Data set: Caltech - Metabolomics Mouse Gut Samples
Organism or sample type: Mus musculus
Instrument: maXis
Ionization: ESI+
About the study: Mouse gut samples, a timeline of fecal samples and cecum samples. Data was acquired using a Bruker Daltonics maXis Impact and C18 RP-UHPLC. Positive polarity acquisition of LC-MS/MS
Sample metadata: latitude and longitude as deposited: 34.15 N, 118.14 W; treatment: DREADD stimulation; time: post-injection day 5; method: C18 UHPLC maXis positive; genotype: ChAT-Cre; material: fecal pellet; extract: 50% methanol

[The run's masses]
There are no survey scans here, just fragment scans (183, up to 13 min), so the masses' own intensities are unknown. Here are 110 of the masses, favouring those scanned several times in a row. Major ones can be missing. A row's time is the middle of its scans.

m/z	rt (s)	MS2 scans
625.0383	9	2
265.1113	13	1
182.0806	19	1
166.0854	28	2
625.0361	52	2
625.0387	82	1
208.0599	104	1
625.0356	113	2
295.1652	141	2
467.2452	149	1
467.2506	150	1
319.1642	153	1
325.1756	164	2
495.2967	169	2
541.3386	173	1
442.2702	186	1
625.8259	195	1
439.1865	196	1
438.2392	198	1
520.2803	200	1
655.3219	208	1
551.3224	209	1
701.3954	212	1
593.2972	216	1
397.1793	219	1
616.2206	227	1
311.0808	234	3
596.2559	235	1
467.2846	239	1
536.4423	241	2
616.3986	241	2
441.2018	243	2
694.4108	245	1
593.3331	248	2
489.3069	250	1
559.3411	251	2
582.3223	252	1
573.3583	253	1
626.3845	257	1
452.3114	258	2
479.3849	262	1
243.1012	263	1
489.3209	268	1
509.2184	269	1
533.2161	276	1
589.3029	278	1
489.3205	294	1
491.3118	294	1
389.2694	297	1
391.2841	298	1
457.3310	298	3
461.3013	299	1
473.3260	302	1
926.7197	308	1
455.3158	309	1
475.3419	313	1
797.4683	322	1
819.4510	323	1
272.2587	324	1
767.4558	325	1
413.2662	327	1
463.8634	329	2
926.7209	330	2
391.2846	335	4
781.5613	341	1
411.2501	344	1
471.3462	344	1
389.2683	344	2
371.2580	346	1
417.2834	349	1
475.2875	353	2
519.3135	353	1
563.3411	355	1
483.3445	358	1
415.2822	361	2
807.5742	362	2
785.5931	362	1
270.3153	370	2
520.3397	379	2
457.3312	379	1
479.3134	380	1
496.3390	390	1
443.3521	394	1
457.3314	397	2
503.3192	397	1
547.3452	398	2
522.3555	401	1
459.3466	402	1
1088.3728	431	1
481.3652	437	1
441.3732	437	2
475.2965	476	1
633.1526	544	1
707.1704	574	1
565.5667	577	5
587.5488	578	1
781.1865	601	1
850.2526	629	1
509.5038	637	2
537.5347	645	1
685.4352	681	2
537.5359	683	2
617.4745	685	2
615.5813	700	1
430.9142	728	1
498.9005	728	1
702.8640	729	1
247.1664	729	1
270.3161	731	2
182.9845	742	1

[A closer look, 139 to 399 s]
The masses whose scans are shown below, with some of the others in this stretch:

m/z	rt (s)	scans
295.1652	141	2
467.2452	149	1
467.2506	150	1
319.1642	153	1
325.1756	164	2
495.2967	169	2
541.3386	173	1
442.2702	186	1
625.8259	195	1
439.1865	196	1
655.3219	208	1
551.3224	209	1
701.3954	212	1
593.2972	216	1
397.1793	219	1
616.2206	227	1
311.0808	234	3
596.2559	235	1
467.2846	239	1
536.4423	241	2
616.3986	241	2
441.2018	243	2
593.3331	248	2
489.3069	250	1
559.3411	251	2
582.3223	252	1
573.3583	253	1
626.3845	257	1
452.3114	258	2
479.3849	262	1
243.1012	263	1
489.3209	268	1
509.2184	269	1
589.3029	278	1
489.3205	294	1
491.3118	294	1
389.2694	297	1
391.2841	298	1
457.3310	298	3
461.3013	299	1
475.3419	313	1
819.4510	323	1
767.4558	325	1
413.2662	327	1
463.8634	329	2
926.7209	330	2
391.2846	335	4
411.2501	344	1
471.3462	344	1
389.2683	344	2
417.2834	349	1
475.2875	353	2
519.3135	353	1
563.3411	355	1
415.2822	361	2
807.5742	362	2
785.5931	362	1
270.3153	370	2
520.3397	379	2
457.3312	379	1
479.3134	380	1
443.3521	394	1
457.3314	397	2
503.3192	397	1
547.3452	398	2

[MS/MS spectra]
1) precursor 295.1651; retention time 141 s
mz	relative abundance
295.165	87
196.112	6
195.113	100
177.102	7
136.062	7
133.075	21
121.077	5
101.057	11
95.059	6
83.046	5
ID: Tentative composition C15H23N2O4+.
Peak formulas, by exact mass: 295.165 C15H23N2O4+ precursor; 196.112 C14H14N+; 195.113 C10H15N2O2+; 177.102 C10H13N2O+; 133.075 C8H9N2+; 95.059 C5H7N2+

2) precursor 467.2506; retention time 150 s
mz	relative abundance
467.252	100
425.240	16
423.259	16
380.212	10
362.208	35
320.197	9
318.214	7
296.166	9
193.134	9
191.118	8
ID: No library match. No confident formula. Neutral losses: C2H2O to 425.240, CO2 to 423.259.

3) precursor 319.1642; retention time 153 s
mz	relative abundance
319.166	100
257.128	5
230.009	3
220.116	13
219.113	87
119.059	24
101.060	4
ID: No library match. Tentative formulas, best first: C17H23N2O4+, score 0.25. Fragments with one fitting formula: 119.059 C7H7N2+.

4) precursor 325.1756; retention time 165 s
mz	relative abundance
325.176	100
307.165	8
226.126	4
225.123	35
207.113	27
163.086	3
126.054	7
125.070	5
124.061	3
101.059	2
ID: C16H25N2O5+; most likely C16H24N2O5 as [M+H]+. No structure assigned. This scan alone may not settle the call.
Peak formulas, by exact mass: 325.176 C16H25N2O5+ precursor; 307.165 C16H23N2O4+ (loss of H2O); 225.123 C11H17N2O3+; 207.113 C11H15N2O2+; 163.086 C9H11N2O+; 126.054 C6H8NO2+; 125.070 C6H9N2O+; 124.061 C3H10NO4+; 101.059 C5H9O2+
Possible structures for C16H24N2O5 [M+H]+ (probability): Z-DAP(BOC)-OL, CC(C)(C)OC(=O)NCC(CO)NC(=O)OCc1ccccc1, p=0.09; CC(C)(C)OC(=O)NC(CO)CNC(=O)OCc1ccccc1, p=0.06; none of these, p=0.85

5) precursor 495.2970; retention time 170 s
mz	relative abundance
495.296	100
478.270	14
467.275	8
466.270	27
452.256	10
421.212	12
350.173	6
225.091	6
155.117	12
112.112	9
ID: C28H39N4O4+; most likely C28H38N4O4 as [M+H]+. No structure assigned. Likely class: Macrolactams.
Peak formulas, by exact mass: 495.296 C28H39N4O4+ precursor; 478.270 C28H36N3O4+ (loss of NH3); 466.270 C27H36N3O4+ (loss of CH3N); 421.212 C25H29N2O4+ (loss of C3H10N2); 350.173 C22H24NO3+; 225.091 C15H13O2+; 155.117 C8H15N2O+; 112.112 C7H14N+
Possible structures for C28H38N4O4 [M+H]+ (probability): O=C1CC2NCCCNCCCCN(CCCN1)C(=O)CCc1ccc(O)c(c1)Oc1ccc2cc1 (in silico), p=0.17; none of these, p=0.83

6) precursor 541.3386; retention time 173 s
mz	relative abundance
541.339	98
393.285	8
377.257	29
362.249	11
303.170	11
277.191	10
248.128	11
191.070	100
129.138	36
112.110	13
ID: C30H45N4O5+; most likely C30H44N4O5 as [M+H]+. No structure assigned.
Peak formulas, by exact mass: 541.339 C30H45N4O5+ precursor; 393.285 C21H37N4O3+; 377.257 C25H33N2O+; 303.170 C17H23N2O3+; 277.191 C16H25N2O2+; 248.128 C14H18NO3+; 191.070 C11H11O3+; 129.138 C7H17N2+; 112.110 C7H14N+

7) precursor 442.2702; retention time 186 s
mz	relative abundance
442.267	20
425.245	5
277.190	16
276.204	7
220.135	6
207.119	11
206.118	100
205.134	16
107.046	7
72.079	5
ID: C25H36N3O4+; most likely C25H35N3O4 as [M+H]+. No structure assigned. Likely class: Phenols.
Peak formulas, by exact mass: 442.267 C25H36N3O4+ precursor; 277.190 C16H25N2O2+; 276.204 C16H26N3O+; 206.118 C12H16NO2+; 205.134 C12H17N2O+
Possible structures for C25H35N3O4 [M+H]+ (probability): NCCCCN(CCCNC(=O)CCc1ccc(O)cc1)C(=O)CCc1ccc(O)cc1 (in silico), p=0.11; O=C(CCc1ccc(O)cc1)NCCCCNCCCNC(=O)CCc1ccc(O)cc1 (in silico), p=0.05; none of these, p=0.84

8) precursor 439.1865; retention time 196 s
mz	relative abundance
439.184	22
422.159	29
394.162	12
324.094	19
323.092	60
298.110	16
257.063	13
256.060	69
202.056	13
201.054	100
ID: C24H27N2O6+; most likely C24H26N2O6 as [M+H]+. No structure assigned.
Peak formulas, by exact mass: 439.184 C24H27N2O6+ precursor; 422.159 C24H24NO6+ (loss of NH3); 394.162 C23H24NO5+ (loss of CH3NO); 256.060 C14H10NO4+; 201.054 C12H9O3+

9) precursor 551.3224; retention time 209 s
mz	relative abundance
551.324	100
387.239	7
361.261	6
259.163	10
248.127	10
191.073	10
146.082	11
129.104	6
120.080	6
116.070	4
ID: C31H43N4O5+; most likely C31H42N4O5 as [M+H]+. No structure assigned.
Peak formulas, by exact mass: 551.324 C31H43N4O5+ precursor; 361.261 C25H33N2+; 259.163 C12H23N2O4+; 248.127 C14H18NO3+; 191.073 C14H9N+•; 120.080 C8H10N+; 116.070 C5H10NO2+
Possible structures for C31H42N4O5 [M+H]+ (probability): COc1ccc(C=CC(=O)N2CCCCN(C=O)CCCNC(c3ccccc3)CC(=O)NCCC2)cc1OC (in silico), p=0.17; none of these, p=0.83

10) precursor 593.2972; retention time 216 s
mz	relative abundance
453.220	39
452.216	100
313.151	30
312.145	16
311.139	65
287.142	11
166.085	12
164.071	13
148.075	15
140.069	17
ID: C32H41N4O7+; most likely C32H40N4O7 as [M+H]+. No structure assigned. Likely class: Tetrapyrroles and derivatives.
Peak formulas, by exact mass: 452.216 C25H30N3O5+; 311.139 C18H19N2O3+; 287.142 C21H19O+; 166.085 C9H12NO2+; 164.071 C9H10NO2+; 148.075 C9H10NO+; 140.069 C7H10NO2+

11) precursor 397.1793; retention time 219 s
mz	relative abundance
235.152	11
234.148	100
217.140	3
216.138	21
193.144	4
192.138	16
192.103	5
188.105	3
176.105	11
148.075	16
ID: Tentative composition C19H29N2O5S+.
Peak formulas, by exact mass: 234.148 C14H20NO2+; 216.138 C14H18NO+; 192.138 C12H18NO+; 176.105 C11H14NO+; 148.075 C9H10NO+

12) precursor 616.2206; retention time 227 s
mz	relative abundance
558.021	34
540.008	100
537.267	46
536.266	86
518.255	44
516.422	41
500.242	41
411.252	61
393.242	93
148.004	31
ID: C26H43NNaO10S2+; most likely C26H43NO10S2 as [M+Na]+. No structure assigned. Likely class: Steroids and steroid derivatives.
Peak formulas, by exact mass: 537.267 C26H42NaO10+ (loss of HNS2); 536.266 C26H43NNaO7S+ (loss of SO3); 518.255 C26H41NNaO6S+ (loss of H2O4S); 148.004 C2H7NNaO3S+

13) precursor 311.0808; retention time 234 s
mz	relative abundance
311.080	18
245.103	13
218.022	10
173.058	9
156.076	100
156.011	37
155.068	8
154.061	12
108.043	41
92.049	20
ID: [M+H]+ of C12H14N4O4S, probably Sulfadimethoxine, COc1cc(NS(=O)(=O)c2ccc(N)cc2)nc(OC)n1. Likely class: Benzene and substituted derivatives.
Peak formulas, by exact mass: 311.080 C12H15N4O4S+ precursor; 245.103 C12H13N4O2+ (loss of H2O2S); 218.022 C6H8N3O4S+ from *S(=O)(=O)Nc1cc(OC)nc(OC)n1; 156.076 C6H10N3O2+ from *Nc1cc(OC)nc(OC)n1; 156.011 C6H6NO2S+ from *S(=O)(=O)c1ccc(N)cc1; 154.061 C6H8N3O2+ from *Nc1cc(OC)nc(OC)n1; 108.043 C6H6NO+; 92.049 C6H6N+ from *c1ccc(N)cc1
Possible structures for C12H14N4O4S [M+H]+ (probability): Sulfadimethoxine, COc1cc(NS(=O)(=O)c2ccc(N)cc2)nc(OC)n1, p=0.79; sulphamoprine, COc1cc(OC)nc(NS(=O)(=O)c2ccc(N)cc2)n1, p=0.09; Sulfadoxine, COc1ncnc(NS(=O)(=O)c2ccc(N)cc2)c1OC, p=0.05; none of these, p=0.07

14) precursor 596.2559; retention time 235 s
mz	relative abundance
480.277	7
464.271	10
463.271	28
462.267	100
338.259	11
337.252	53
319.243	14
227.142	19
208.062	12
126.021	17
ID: Tentatively 3-Sulfocholyltaurine, CC(CCC(=O)NCCS(=O)(=O)O)C1CCC2C3C(O)CC4CC(OS(=O)(=O)O)CCC4(C)C3CC(O)C12C or a related isomer (C26H45NO10S2, [M+H]+). Likely class: Steroids and steroid derivatives.
Peak formulas, by exact mass: 338.259 C24H34O+•; 319.243 C21H35S+; 227.142 C16H19O+; 208.062 C7H14NO4S+; 126.021 C2H8NO3S+
Possible structures for C26H45NO10S2 [M+H]+ (probability): 3-Sulfocholyltaurine, CC(CCC(=O)NCCS(=O)(=O)O)C1CCC2C3C(O)CC4CC(OS(=O)(=O)O)CCC4(C)C3CC(O)C12C, p=0.40; CC(CCC(=O)NCCS(=O)(=O)O)C1CCC2C3C(OS(=O)(=O)O)CC4CC(O)CCC4(C)C3CC(O)C12C, p=0.13; CC(CCC(=O)NCCS(=O)(=O)O)C1CCC2C3C(OS(=O)(=O)O)C(O)C4CC(O)CCC4(C)C3CCC12C, p=0.06; none of these, p=0.41

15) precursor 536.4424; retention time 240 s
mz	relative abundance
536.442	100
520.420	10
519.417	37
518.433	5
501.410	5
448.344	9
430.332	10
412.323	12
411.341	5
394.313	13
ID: C31H58N3O4+; most likely C31H57N3O4 as [M+H]+. No structure assigned.

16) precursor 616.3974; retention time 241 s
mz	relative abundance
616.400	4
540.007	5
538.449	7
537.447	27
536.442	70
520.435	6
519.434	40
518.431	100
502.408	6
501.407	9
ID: C31H58N3O7S+; most likely C31H57N3O7S as [M+H]+. No structure assigned. Likely class: Steroids and steroid derivatives.
Peak formulas, by exact mass: 616.400 C31H58N3O7S+ precursor; 536.442 C31H58N3O4+ (loss of SO3); 518.431 C31H56N3O3+ (loss of H2O4S); 502.408 C28H56NO6+; 501.407 C28H57N2O3S+
Possible structures for C31H57N3O7S [M+H]+ (probability): CC(CCC(=O)NCCCCNCCCN)C1CCC2C3C(O)CC4CC(OS(=O)(=O)O)CCC4(C)C3CC(O)C12C (in silico), p=0.11; CC(CCC(=O)NCCCNCCCCN)C1CCC2C3C(O)CC4CC(OS(=O)(=O)O)CCC4(C)C3CC(O)C12C (in silico), p=0.05; CC(CCC(=O)NCCCCNCCCN)C1CCC2C3C(OS(=O)(=O)O)CC4CC(O)CCC4(C)C3CC(O)C12C (in silico), p=0.05; none of these, p=0.79

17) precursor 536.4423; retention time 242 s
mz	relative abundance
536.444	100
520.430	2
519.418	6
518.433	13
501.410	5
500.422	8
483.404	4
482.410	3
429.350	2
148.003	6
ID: C31H58N3O4+; most likely C31H57N3O4 as [M+H]+. No structure assigned. This scan alone may not settle the call.
Peak formulas, by exact mass: 536.444 C31H58N3O4+ precursor; 518.433 C31H56N3O3+ (loss of H2O); 500.422 C31H54N3O2+ (loss of 2 H2O); 482.410 C31H52N3O+ (loss of 3 H2O)
Possible structures for C31H57N3O4 [M+H]+ (probability): CC(CCC(=O)NCCCNCCCCN)C1CCC2C3C(O)C(O)C4CC(O)CCC4(C)C3CCC12C (in silico), p=0.11; none of these, p=0.89

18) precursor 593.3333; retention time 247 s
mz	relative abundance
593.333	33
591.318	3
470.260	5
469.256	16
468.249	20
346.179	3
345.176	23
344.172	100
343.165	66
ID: C33H45N4O6+; most likely C33H44N4O6 as [M+H]+. No structure assigned. Likely class: Tetrapyrroles and derivatives.
Peak formulas, by exact mass: 593.333 C33H45N4O6+ precursor; 469.256 C28H37O6+; 344.172 C22H22N3O+
Possible structures for C33H44N4O6 [M+H]+ (probability): CCC1=C(C)C(Cc2[nH]c(C=C3N=C(CC4NC(=O)C(C)C4CC)C(C)=C3CCC(=O)O)c(CCC(=O)O)c2C)NC1=O (in silico), p=0.16; none of these, p=0.84

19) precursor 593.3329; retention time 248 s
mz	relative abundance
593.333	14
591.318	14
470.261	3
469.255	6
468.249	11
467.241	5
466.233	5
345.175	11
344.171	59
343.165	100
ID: C33H45N4O6+; most likely C33H44N4O6 as [M+H]+. No structure assigned. Likely class: Tetrapyrroles and derivatives.
Peak formulas, by exact mass: 593.333 C33H45N4O6+ precursor; 469.255 C28H37O6+; 467.241 C28H35O6+; 344.171 C19H24N2O4+•
Possible structures for C33H44N4O6 [M+H]+ (probability): CCC1=C(C)C(=O)NC1CC1=NC(=Cc2[nH]c(CC3NC(=O)C(CC)C3C)c(C)c2CCC(=O)O)C(CCC(=O)O)=C1C (in silico), p=0.12; CCC=C(C)C(Cc1[nH]c(C=C2N=C(CC3NC(=O)C(C)=C3CC)C(C)=C2CCC(=O)O)c(CCC(=O)O)c1C)NC=O, p=0.04; none of these, p=0.84

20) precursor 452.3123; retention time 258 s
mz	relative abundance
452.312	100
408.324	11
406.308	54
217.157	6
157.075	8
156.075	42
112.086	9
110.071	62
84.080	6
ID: C24H42N3O5+; most likely C24H41N3O5 as [M+H]+. No structure assigned.

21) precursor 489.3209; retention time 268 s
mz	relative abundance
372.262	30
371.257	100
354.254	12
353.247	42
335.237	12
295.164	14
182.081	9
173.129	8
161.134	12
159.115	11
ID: C29H45O6+; most likely C29H44O6 as [M+H]+. No structure assigned. This scan alone may not settle the call.
Peak formulas, by exact mass: 371.257 C24H35O3+; 354.254 C24H34O2+•; 353.247 C24H33O2+; 159.115 C12H15+
Possible structures for C29H44O6 [M+H]+ (probability): CC1(C)CCC2(C(=O)O)CCC3=C(CCC4C3(C)CCC3C4(C)CC(O)C(O)C3(C)C(=O)O)C2C1, p=0.26; none of these, p=0.74

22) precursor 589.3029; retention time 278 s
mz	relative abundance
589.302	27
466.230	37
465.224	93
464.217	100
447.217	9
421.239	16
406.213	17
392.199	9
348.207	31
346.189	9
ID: C33H41N4O6+; most likely C33H40N4O6 as [M+H]+. No structure assigned. Likely class: Tetrapyrroles and derivatives.
Peak formulas, by exact mass: 589.302 C33H41N4O6+ precursor; 465.224 C28H33O6+; 421.239 C28H29N4+; 392.199 C28H26NO+; 348.207 C22H26N3O+; 346.189 C22H24N3O+
Possible structures for C33H40N4O6 [M+H]+ (probability): CC=C1C(=CC2=NC(=Cc3[nH]c(CC4NC(=O)C(CC)=C4C)c(C)c3CCC(=O)O)C(CCC(=O)O)=C2C)NC(=O)C1C (in silico), p=0.13; none of these, p=0.87

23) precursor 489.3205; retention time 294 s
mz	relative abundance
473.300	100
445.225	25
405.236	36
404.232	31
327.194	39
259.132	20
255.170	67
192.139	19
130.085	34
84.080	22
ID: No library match. No confident formula. Fragments with one fitting formula: 84.080 C5H10N+.

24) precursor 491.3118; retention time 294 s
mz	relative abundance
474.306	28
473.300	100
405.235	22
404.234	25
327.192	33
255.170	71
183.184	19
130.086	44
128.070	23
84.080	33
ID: Tentative composition C27H43N2O6+.
Peak formulas, by exact mass: 473.300 C27H41N2O5+ (loss of H2O); 405.235 C22H33N2O5+ (loss of C5H10O); 404.234 C27H32O3+•; 327.192 C21H27O3+; 255.170 C13H23N2O3+; 183.184 C11H23N2+; 130.086 C6H12NO2+; 128.070 C6H10NO2+; 84.080 C5H10N+

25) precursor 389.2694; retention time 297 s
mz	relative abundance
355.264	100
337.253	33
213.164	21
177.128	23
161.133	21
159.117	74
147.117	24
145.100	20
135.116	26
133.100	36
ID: Composition C24H37O4+; not identified further. Likely class: Steroids and steroid derivatives.
Peak formulas, by exact mass: 213.164 C16H21+; 177.128 C12H17O+; 161.133 C12H17+; 159.117 C12H15+; 147.117 C11H15+; 145.100 C11H13+; 135.116 C10H15+; 133.100 C10H13+

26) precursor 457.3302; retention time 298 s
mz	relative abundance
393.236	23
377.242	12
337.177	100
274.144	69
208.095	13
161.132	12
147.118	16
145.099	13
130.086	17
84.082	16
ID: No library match. No confident formula. Fragments with one fitting formula: 161.132 C12H17+.

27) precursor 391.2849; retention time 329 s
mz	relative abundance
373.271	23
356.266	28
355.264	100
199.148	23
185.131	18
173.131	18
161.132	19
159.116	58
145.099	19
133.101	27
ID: C24H39O4+; most likely C24H38O4 as [M+H]+. No structure assigned. Likely class: Steroids and steroid derivatives.
Peak formulas, by exact mass: 373.271 C24H37O3+ (loss of H2O); 199.148 C15H19+; 185.131 C14H17+; 173.131 C13H17+; 161.132 C12H17+; 159.116 C12H15+; 133.101 C10H13+
Possible structures for C24H38O4 [M+H]+ (probability): CC(CCC(=O)O)C1CCC2C3CC(=O)C4CC(O)CCC4(C)C3CCC12C, p=0.09; 3beta,7beta-Dihydroxychol-5-en-24-oic Acid, CC(CCC(=O)O)C1CCC2C3C(O)C=C4CC(O)CCC4(C)C3CCC12C, p=0.05; none of these, p=0.86

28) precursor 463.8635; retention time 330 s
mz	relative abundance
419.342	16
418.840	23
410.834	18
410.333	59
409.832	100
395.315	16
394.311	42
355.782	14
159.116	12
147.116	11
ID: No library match. No confident formula. Neutral losses: CH3NO to 418.840, 3 H2O to 409.832. Fragments with one fitting formula: 159.116 C12H15+, 147.116 C11H15+.

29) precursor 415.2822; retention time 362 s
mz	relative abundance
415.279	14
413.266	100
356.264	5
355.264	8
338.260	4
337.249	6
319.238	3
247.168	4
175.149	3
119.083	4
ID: Composition C24H40NaO4+; not identified further.

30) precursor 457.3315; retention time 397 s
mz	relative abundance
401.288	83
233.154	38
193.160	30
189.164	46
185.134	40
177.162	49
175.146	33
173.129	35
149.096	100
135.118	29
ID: C29H45O4+; most likely C29H44O4 as [M+H]+. No structure assigned.
Peak formulas, by exact mass: 233.154 C15H21O2+; 189.164 C14H21+; 177.162 C13H21+; 175.146 C13H19+; 149.096 C10H13O+
Possible structures for C29H44O4 [M+H]+ (probability): 30-Norhederagenin, C=C1CCC2(C(=O)O)CCC3(C)C(=CCC4C5(C)CCC(O)C(C)(CO)C5CCC43C)C2C1, p=0.11; CC(C)=CCCC1=C2C(CC3(C)C2CC(O)C2C4(C)CCC(O)C(C)C4CCC23C)OC1=O, p=0.04; none of these, p=0.85

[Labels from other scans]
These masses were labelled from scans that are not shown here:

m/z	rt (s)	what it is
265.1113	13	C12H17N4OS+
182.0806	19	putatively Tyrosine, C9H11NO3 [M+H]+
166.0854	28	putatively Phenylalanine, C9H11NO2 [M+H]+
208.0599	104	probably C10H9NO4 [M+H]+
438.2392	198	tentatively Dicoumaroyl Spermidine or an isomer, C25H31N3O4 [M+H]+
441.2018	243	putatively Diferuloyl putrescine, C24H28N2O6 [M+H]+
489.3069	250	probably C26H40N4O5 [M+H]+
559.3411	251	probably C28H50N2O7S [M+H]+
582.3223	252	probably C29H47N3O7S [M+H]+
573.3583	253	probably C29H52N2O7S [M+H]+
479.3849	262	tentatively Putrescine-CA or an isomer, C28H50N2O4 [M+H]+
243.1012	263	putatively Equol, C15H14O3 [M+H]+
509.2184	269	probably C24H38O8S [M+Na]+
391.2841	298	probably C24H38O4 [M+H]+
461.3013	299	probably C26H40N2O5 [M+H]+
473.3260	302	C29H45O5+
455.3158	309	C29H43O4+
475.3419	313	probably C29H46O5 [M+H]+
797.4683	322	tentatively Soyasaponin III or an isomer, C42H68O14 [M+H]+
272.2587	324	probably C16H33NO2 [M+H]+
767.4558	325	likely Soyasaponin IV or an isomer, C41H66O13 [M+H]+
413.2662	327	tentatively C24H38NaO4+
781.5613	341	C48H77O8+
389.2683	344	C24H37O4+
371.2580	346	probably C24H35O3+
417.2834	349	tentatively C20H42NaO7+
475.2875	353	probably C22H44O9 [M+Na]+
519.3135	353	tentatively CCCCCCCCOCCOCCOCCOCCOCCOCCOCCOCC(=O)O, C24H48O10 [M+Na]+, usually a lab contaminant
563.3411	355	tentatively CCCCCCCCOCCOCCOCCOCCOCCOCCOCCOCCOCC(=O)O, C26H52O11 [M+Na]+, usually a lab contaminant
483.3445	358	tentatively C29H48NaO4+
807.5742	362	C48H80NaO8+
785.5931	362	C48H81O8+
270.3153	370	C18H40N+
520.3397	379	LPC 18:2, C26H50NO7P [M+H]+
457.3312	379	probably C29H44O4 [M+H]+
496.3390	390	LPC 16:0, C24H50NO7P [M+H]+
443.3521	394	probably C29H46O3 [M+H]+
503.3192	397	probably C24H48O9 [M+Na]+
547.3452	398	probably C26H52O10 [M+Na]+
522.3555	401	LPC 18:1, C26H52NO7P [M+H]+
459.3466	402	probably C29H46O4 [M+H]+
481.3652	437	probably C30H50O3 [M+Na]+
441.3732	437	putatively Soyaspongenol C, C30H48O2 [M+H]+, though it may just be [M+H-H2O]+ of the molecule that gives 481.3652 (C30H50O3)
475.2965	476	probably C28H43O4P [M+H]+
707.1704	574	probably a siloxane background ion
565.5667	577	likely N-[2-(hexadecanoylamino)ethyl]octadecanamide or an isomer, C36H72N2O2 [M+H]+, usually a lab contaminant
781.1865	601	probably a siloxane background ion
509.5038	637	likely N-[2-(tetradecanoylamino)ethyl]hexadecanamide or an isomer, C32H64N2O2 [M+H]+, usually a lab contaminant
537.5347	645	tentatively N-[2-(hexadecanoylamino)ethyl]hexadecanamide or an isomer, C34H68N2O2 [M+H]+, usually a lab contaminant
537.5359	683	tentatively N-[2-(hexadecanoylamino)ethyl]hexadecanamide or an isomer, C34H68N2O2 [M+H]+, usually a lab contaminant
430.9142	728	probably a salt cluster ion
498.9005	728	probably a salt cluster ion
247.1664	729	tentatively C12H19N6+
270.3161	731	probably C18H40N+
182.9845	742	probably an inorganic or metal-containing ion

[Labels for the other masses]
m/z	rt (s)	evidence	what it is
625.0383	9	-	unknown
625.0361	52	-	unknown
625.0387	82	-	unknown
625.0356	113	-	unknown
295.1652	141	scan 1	tentatively C15H23N2O4+
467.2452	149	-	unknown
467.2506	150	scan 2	unknown
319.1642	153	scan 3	unknown
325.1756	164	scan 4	probably C16H24N2O5 [M+H]+
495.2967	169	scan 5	probably C28H38N4O4 [M+H]+
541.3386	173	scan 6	probably C30H44N4O5 [M+H]+
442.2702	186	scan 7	probably C25H35N3O4 [M+H]+
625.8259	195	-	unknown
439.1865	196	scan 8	probably C24H26N2O6 [M+H]+
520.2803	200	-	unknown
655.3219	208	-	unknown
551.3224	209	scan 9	probably C31H42N4O5 [M+H]+
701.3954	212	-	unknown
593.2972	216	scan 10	probably C32H40N4O7 [M+H]+
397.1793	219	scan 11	tentatively C19H29N2O5S+
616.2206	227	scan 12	probably C26H43NO10S2 [M+Na]+
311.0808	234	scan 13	likely Sulfadimethoxine, C12H14N4O4S [M+H]+, often an added standard
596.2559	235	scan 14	tentatively 3-Sulfocholyltaurine or an isomer, C26H45NO10S2 [M+H]+
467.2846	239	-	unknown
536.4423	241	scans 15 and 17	probably C31H57N3O4 [M+H]+
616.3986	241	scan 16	probably C31H57N3O7S [M+H]+
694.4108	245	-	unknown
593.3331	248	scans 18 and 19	probably C33H44N4O6 [M+H]+
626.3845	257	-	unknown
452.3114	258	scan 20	probably C24H41N3O5 [M+H]+
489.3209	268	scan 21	probably C29H44O6 [M+H]+
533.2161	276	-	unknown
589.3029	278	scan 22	probably C33H40N4O6 [M+H]+
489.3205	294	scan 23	unknown
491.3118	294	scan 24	tentatively C27H43N2O6+
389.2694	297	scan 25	C24H37O4+
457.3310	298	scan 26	unknown
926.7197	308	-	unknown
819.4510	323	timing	probably [M+Na]+ of the molecule that gives 797.4683 (tentatively Soyasaponin III or an isomer)
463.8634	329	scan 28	unknown
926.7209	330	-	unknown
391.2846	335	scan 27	probably C24H38O4 [M+H]+
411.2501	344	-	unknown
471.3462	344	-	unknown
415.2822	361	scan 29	probably C24H40NaO4+
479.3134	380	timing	probably [M+Na]+ of the molecule that gives 457.3312 (C29H44O4)
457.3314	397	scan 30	probably C29H44O4 [M+H]+
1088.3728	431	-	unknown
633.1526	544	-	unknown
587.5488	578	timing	probably [M+Na]+ of the molecule that gives 565.5667 (likely N-[2-(hexadecanoylamino)ethyl]octadecanamide or an isomer), usually a lab contaminant
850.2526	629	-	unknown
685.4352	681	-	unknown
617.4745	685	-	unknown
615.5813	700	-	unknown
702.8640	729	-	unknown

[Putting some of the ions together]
- At 322 s, 2 masses probably come from one molecule, tentatively Soyasaponin III or an isomer (C42H68O14): 797.4683 [M+H]+ and 819.4510 [M+Na]+.
- At 379 s, 2 masses probably come from one molecule, C29H44O4: 457.3312 [M+H]+ and 479.3134 [M+Na]+.
- At 577 s, 2 masses probably come from one molecule, likely N-[2-(hexadecanoylamino)ethyl]octadecanamide or an isomer (C36H72N2O2), usually a lab contaminant: 565.5667 [M+H]+ and 587.5488 [M+Na]+.